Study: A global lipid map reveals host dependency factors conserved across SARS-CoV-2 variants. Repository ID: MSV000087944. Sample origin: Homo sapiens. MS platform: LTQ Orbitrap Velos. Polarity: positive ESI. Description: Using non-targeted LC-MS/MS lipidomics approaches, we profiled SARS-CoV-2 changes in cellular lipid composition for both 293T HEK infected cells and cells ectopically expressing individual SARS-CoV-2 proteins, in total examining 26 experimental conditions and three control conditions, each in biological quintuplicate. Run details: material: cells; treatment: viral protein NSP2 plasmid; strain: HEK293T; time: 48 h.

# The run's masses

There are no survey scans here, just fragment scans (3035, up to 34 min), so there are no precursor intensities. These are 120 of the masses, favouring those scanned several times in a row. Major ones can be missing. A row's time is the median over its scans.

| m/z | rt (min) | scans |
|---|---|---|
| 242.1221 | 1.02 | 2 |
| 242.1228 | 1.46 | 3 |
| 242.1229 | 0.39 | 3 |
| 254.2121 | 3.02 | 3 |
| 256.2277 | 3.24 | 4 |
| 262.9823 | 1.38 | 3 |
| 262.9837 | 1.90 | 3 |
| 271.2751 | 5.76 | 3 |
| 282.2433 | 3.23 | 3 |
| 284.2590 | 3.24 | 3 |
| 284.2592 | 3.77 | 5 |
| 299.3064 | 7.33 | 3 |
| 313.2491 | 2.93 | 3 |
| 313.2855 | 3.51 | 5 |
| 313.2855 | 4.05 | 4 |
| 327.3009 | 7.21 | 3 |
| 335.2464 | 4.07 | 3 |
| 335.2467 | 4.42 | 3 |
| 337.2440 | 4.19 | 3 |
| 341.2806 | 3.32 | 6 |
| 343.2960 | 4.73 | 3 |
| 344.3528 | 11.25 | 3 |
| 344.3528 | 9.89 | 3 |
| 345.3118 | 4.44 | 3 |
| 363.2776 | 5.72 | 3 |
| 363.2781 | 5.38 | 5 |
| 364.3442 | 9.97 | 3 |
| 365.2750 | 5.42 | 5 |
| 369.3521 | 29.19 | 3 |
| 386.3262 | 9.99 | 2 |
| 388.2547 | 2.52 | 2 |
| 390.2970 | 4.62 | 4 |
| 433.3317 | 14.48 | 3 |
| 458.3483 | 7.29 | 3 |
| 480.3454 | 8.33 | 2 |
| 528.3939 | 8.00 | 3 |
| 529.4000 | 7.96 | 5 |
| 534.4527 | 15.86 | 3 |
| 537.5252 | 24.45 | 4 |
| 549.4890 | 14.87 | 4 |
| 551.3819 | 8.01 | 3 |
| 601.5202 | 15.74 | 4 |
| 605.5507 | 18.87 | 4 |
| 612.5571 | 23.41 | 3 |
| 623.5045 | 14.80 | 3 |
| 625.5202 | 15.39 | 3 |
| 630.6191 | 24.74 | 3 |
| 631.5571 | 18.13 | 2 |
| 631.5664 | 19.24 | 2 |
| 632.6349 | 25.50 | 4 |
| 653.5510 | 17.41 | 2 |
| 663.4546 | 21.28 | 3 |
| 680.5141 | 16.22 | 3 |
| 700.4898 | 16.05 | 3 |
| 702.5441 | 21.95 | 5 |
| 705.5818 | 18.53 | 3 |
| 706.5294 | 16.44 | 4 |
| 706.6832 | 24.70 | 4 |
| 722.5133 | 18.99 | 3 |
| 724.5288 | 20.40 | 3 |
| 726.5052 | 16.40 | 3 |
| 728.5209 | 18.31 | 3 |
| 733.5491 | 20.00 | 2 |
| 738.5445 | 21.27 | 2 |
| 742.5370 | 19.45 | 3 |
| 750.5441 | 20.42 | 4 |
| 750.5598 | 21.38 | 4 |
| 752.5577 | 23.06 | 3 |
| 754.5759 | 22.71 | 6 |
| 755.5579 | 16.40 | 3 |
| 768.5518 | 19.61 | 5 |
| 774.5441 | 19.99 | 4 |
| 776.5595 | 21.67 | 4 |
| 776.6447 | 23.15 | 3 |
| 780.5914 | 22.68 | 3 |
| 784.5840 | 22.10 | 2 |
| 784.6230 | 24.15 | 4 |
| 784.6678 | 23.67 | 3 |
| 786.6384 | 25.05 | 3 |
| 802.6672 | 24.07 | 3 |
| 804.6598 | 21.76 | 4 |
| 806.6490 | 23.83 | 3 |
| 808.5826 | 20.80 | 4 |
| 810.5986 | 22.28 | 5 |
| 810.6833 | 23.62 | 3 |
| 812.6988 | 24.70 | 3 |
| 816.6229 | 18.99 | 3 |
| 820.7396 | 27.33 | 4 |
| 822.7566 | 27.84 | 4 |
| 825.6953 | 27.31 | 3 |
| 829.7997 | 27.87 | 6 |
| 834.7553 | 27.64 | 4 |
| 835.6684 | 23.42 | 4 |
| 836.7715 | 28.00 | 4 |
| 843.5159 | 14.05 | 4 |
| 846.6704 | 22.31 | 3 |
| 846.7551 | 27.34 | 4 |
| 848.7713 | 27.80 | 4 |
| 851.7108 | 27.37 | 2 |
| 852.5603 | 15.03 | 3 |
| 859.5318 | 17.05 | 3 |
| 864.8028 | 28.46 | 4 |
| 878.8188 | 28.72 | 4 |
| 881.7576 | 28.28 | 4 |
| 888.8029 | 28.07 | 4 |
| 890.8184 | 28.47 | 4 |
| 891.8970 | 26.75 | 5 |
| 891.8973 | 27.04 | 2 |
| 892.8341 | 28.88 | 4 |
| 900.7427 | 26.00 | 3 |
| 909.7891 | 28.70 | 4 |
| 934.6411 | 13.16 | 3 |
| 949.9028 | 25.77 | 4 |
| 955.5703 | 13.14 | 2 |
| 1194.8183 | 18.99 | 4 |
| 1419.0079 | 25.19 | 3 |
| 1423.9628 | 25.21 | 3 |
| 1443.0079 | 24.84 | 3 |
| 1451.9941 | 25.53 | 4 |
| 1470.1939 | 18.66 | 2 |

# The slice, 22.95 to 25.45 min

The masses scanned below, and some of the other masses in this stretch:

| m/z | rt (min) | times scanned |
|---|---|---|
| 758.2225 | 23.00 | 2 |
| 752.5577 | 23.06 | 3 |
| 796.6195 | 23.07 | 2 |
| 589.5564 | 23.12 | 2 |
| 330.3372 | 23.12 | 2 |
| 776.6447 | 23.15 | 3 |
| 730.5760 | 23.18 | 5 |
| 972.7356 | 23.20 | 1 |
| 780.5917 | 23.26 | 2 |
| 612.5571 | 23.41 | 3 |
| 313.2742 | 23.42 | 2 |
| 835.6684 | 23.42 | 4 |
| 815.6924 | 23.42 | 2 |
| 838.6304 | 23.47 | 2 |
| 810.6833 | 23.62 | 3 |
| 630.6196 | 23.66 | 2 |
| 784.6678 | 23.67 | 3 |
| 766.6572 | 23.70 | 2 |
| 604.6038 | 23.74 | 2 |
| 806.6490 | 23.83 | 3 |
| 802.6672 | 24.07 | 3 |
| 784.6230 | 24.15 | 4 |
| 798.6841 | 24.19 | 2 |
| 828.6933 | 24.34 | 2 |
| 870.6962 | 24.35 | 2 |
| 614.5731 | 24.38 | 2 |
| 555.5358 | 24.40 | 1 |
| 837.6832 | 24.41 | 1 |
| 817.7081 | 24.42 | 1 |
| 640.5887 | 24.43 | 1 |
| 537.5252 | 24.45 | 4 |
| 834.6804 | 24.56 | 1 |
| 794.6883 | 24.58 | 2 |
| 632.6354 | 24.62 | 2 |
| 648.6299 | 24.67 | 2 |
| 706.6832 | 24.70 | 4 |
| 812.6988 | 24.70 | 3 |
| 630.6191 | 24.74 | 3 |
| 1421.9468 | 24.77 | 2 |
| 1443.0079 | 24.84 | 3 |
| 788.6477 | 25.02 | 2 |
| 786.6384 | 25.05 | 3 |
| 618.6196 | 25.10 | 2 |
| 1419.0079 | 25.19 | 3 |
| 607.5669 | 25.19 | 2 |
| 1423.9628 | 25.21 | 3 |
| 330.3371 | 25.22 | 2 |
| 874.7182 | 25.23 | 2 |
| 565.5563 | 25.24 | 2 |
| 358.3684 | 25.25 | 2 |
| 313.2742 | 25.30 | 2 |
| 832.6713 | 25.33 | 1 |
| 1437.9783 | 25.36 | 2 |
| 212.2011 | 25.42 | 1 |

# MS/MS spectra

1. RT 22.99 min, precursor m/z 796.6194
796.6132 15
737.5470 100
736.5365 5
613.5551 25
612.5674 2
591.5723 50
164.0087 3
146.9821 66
Best ion formula, uncertain: C44H88NNaO7P+. Estimated probability 0.80. Class: Glycerophospholipids.
Peak assignments: m/z 796.6132 C44H88NNaO7P+ (precursor); m/z 737.5470 C41H79NaO7P+ (C3H9N lost); m/z 591.5723 C39H75O3+; m/z 146.9821 C2H5NaO4P+

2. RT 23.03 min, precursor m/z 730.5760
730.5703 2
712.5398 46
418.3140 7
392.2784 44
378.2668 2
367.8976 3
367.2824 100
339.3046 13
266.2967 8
Best ion formula, uncertain: C41H81NO7P+. A better scan would help confirm this.

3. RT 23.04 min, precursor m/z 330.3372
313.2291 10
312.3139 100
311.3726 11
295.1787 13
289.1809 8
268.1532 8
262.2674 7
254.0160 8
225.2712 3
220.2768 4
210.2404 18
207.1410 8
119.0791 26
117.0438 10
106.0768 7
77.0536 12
Best ion formula, uncertain: C20H44NO2+. Some main peaks are unassigned, so the spectrum may be mixed.

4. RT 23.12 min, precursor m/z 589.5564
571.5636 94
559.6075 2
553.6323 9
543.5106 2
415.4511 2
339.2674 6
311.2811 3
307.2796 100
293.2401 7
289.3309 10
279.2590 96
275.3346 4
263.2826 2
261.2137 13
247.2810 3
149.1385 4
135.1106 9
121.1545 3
Best ion formula, uncertain: C39H73O3+. A better scan would help confirm this. Some main peaks are unassigned, so the spectrum may be mixed.

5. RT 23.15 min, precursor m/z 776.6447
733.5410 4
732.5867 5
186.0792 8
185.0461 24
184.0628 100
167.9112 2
Best ion formula, uncertain: C44H89NO7P+. The selected precursor is its M+2 isotope peak.

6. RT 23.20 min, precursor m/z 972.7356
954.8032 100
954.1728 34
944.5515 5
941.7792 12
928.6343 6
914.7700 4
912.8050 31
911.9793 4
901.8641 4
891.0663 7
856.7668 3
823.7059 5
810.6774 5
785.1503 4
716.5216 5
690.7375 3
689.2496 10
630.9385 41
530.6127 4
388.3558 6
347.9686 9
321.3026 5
Best ion formula, uncertain: C54H102NO13+. A better scan would help confirm this.

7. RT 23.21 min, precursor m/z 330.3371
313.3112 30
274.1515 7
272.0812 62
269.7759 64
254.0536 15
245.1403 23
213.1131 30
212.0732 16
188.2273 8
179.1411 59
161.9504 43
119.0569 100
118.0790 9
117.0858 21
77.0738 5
Ion formula C20H44NO2+; adduct and structure open. Some main peaks are unassigned, so the spectrum may be mixed.

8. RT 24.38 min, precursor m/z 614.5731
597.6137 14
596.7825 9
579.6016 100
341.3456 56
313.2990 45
Best ion formula, uncertain: C37H76NO5+. A better scan would help confirm this. Some main peaks are unassigned, so the spectrum may be mixed.

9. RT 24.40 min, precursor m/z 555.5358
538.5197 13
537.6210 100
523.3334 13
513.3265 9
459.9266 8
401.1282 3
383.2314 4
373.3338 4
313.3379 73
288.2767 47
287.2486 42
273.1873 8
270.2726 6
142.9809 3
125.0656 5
Best ion formula, uncertain: C35H71O4+. Another ion of the same compound would help confirm this. Some main peaks are unassigned, so the spectrum may be mixed.

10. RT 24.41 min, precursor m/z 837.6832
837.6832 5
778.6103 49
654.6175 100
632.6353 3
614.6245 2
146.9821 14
Likely the lipid SM 42:1;O2 (C47H95N2O6P, [M+Na]+). Estimated probability 0.83.
Peak assignments: m/z 837.6832 C47H95N2NaO6P+ (precursor); m/z 778.6103 C44H86NNaO6P+ (C3H9N lost); m/z 146.9821 C2H5NaO4P+

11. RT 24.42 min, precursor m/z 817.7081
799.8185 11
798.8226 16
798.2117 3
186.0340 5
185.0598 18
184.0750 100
A weak lead: SM 42:1;O2, C47H95N2O6P, [M+H]+. The selected precursor is its M+2 isotope peak. Estimated probability 0.61.

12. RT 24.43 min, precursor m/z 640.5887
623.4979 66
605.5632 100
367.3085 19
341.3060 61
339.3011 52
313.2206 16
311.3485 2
Ion formula C39H78NO5+; adduct and structure open. A better scan would help confirm this. Some main peaks are unassigned, so the spectrum may be mixed.

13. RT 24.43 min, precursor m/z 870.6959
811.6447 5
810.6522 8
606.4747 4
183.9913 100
Best ion formula, uncertain: C50H97NO8P+. Estimated probability 0.85. Class: Glycerophospholipids. A better scan would help confirm this.
Peak assignments: m/z 183.9913 C7H5O4P+•

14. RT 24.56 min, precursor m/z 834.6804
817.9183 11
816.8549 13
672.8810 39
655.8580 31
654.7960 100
Ion formula C48H93NNaO8+; adduct and structure open. Another ion of the same compound would help confirm this.

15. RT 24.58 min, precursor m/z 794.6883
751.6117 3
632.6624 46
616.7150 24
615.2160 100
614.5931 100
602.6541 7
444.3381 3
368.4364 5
Ion formula C48H92NO7+; adduct and structure open. A better scan would help confirm this.

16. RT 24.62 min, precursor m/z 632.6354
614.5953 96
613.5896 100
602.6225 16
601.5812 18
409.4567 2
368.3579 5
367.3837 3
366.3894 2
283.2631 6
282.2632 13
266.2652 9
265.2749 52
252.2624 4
Reads as inorganic or metal-containing ion. Estimated probability 0.80.

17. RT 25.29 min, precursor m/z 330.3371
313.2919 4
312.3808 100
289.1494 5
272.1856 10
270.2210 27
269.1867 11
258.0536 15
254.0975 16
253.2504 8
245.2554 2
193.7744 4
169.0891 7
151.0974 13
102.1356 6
Best ion formula, uncertain: C20H44NO2+. Some main peaks are unassigned, so the spectrum may be mixed.

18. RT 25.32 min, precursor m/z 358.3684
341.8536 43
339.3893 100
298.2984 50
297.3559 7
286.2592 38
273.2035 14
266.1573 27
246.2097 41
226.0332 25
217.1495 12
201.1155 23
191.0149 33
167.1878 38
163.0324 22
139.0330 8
Best ion formula, uncertain: C22H48NO2+.

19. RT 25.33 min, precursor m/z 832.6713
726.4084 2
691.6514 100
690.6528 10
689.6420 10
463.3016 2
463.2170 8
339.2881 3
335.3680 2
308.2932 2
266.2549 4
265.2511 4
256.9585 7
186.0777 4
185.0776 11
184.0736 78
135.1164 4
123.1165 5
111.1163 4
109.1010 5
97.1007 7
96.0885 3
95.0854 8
Best ion formula, uncertain: C47H93NO8P+. The selected precursor is its M+2 isotope peak. Estimated probability 0.74.

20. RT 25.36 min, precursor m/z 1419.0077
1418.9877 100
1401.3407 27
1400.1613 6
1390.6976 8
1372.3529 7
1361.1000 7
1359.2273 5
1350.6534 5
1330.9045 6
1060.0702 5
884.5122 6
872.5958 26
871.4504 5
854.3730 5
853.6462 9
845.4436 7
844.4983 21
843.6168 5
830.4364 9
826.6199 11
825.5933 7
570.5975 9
Best ion formula, uncertain: C77H146NO17P2+.

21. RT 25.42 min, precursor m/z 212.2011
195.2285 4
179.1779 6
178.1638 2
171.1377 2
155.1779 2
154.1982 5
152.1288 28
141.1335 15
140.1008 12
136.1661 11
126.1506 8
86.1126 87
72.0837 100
Best ion formula, uncertain: C13H26NO+. Some main peaks are unassigned, so the spectrum may be mixed.

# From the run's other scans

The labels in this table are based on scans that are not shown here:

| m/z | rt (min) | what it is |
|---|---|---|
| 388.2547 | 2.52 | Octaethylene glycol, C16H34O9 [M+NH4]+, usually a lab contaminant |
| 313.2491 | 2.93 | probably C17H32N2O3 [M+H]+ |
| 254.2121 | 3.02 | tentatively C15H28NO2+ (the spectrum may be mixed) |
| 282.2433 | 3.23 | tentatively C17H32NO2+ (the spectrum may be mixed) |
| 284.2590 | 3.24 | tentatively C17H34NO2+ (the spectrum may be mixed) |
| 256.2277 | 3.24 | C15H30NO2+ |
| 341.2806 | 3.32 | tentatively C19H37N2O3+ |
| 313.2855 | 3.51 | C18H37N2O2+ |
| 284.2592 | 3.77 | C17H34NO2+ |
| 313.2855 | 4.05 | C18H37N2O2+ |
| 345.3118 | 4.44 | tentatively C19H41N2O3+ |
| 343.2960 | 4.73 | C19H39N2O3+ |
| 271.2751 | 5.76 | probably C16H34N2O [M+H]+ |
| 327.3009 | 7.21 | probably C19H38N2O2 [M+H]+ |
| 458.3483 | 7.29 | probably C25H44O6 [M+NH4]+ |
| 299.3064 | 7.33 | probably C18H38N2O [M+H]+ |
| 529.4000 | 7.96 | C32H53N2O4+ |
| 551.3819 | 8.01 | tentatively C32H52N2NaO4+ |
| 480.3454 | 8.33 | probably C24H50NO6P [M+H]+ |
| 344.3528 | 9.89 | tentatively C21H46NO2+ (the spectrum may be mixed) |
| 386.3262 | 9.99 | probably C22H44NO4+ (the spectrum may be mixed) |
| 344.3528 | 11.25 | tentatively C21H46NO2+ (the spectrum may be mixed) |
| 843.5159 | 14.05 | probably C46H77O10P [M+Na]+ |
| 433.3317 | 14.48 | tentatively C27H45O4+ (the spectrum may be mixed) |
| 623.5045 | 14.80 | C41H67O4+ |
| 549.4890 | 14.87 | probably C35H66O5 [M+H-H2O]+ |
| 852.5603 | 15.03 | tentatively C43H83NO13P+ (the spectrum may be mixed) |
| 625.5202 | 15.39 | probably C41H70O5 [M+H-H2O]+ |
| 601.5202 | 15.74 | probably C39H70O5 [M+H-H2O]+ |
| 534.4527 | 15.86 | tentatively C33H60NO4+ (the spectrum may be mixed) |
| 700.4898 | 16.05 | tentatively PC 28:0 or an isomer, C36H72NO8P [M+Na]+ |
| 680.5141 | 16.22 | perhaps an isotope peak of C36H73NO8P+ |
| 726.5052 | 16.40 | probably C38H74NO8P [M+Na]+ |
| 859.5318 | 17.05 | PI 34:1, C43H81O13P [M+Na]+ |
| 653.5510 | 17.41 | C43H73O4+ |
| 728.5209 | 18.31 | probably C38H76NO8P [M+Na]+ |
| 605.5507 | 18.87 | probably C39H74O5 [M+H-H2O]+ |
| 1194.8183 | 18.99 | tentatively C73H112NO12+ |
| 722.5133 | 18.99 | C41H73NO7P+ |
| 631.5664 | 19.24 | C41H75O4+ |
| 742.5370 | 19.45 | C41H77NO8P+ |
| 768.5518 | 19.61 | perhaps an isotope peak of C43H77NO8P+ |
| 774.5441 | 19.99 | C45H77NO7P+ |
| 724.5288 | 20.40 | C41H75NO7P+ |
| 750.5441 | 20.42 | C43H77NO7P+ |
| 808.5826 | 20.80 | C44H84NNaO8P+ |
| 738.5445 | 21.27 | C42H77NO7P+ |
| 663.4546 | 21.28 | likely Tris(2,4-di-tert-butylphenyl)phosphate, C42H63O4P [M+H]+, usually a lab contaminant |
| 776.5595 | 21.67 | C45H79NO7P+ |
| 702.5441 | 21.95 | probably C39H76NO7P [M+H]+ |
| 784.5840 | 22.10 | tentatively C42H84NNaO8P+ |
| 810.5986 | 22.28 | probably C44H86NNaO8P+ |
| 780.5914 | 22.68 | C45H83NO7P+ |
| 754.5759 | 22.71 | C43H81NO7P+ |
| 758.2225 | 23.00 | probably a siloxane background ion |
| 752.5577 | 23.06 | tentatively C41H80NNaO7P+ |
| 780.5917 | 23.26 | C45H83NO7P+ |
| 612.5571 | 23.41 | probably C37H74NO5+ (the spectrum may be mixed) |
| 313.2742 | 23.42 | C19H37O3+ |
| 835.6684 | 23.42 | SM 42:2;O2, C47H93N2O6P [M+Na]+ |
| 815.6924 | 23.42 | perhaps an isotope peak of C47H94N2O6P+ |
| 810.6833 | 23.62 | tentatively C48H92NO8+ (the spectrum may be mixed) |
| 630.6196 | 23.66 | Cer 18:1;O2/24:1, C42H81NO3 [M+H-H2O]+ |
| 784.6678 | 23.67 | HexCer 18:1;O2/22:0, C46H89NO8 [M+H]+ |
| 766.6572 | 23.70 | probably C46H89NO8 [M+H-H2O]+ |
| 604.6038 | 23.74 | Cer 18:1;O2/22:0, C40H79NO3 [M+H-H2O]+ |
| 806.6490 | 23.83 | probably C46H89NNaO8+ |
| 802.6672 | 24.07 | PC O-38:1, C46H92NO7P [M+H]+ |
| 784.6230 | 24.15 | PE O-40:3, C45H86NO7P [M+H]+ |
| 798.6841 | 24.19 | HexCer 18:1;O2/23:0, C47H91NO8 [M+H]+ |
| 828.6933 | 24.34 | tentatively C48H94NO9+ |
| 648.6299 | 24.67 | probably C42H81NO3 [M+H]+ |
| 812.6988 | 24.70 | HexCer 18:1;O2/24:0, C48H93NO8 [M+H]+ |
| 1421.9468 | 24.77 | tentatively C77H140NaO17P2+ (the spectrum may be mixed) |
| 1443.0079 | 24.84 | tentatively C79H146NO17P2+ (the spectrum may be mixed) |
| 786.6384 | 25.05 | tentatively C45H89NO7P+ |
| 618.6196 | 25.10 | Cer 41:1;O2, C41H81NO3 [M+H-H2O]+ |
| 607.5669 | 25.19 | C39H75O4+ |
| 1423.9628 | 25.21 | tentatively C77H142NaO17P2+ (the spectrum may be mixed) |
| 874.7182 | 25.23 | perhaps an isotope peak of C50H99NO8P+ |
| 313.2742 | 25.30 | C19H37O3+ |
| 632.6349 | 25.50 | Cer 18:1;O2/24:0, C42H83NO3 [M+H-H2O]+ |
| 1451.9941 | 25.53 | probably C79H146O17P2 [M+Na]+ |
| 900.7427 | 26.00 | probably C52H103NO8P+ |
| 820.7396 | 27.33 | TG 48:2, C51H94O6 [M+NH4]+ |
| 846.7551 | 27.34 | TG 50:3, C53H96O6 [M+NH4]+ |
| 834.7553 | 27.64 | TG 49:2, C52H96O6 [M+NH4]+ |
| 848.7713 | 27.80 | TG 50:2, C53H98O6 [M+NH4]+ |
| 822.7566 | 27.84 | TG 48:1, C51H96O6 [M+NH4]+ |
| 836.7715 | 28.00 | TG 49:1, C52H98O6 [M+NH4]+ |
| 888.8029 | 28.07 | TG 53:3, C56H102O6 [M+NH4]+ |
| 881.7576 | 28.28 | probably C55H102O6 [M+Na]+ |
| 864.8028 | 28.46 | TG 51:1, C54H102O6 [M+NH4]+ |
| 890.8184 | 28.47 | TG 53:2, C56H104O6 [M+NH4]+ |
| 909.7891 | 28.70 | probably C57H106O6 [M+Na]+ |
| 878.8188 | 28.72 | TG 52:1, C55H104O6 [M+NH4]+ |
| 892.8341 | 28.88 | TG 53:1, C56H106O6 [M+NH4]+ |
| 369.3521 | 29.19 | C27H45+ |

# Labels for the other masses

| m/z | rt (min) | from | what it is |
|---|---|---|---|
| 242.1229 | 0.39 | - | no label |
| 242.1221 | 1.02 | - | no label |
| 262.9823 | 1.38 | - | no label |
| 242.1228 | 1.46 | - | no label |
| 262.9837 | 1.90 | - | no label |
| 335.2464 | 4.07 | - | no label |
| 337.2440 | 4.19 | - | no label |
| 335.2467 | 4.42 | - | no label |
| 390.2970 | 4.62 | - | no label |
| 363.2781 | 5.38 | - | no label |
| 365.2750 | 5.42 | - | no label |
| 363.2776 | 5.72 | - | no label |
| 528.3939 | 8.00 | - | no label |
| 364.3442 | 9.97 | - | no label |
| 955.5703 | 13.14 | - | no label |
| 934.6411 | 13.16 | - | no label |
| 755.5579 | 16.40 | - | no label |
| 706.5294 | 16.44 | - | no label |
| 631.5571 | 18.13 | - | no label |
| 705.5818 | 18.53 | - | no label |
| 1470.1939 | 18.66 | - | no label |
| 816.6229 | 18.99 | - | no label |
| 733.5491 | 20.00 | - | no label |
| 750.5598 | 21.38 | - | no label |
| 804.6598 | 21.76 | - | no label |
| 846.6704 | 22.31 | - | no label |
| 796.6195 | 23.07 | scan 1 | tentatively C44H88NNaO7P+ |
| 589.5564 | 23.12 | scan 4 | tentatively C39H73O3+ (the spectrum may be mixed) |
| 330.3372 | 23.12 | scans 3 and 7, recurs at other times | tentatively C20H44NO2+ (the spectrum may be mixed) (perhaps background, or a peak's tail) |
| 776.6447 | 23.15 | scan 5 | perhaps an isotope peak of C44H89NO7P+ |
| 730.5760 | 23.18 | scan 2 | tentatively C41H81NO7P+ |
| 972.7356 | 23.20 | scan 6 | tentatively C54H102NO13+ |
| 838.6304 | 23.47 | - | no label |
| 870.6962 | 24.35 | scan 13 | tentatively C50H97NO8P+ |
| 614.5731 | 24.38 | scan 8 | tentatively C37H76NO5+ (the spectrum may be mixed) |
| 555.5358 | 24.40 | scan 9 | tentatively C35H71O4+ (the spectrum may be mixed) |
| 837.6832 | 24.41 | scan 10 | likely SM 42:1;O2, C47H95N2O6P [M+Na]+ |
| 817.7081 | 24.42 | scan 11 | perhaps an isotope peak of C47H96N2O6P+ |
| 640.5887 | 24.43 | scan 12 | probably C39H78NO5+ (the spectrum may be mixed) |
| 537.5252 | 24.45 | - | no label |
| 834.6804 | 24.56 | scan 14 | probably C48H93NNaO8+ |
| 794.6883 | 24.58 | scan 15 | probably C48H92NO7+ |
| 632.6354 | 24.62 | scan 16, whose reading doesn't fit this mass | no label |
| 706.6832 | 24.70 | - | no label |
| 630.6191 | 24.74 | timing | probably [M+H-H2O]+ of the molecule that gives 648.6299 (C42H81NO3) |
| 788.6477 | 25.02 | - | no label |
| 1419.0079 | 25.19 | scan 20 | tentatively C77H146NO17P2+ |
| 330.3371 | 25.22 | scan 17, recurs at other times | tentatively C20H44NO2+ (the spectrum may be mixed) (perhaps background, or a peak's tail) |
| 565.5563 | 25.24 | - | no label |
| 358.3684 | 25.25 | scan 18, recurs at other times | tentatively C22H48NO2+ (perhaps background, or a peak's tail) |
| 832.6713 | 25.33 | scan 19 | perhaps an isotope peak of C47H93NO8P+ |
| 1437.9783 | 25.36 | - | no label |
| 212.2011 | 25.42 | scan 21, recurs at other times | tentatively C13H26NO+ (the spectrum may be mixed) (perhaps background, or a peak's tail) |
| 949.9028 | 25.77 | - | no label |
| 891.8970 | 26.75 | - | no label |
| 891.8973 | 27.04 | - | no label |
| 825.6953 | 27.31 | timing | probably [M+Na]+ of the molecule that gives 820.7396 (TG 48:2) |
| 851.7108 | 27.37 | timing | probably [M+Na]+ of the molecule that gives 846.7551 (TG 50:3) |
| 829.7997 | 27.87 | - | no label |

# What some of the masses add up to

- At 24.67 min, 2 masses probably come from one molecule, C42H81NO3: 648.6299 [M+H]+ and 630.6191 [M+H-H2O]+.
- At 27.33 min, 2 masses probably come from one molecule, TG 48:2 (C51H94O6): 820.7396 [M+NH4]+ and 825.6953 [M+Na]+.
- At 27.34 min, 2 masses probably come from one molecule, TG 50:3 (C53H96O6): 846.7551 [M+NH4]+ and 851.7108 [M+Na]+.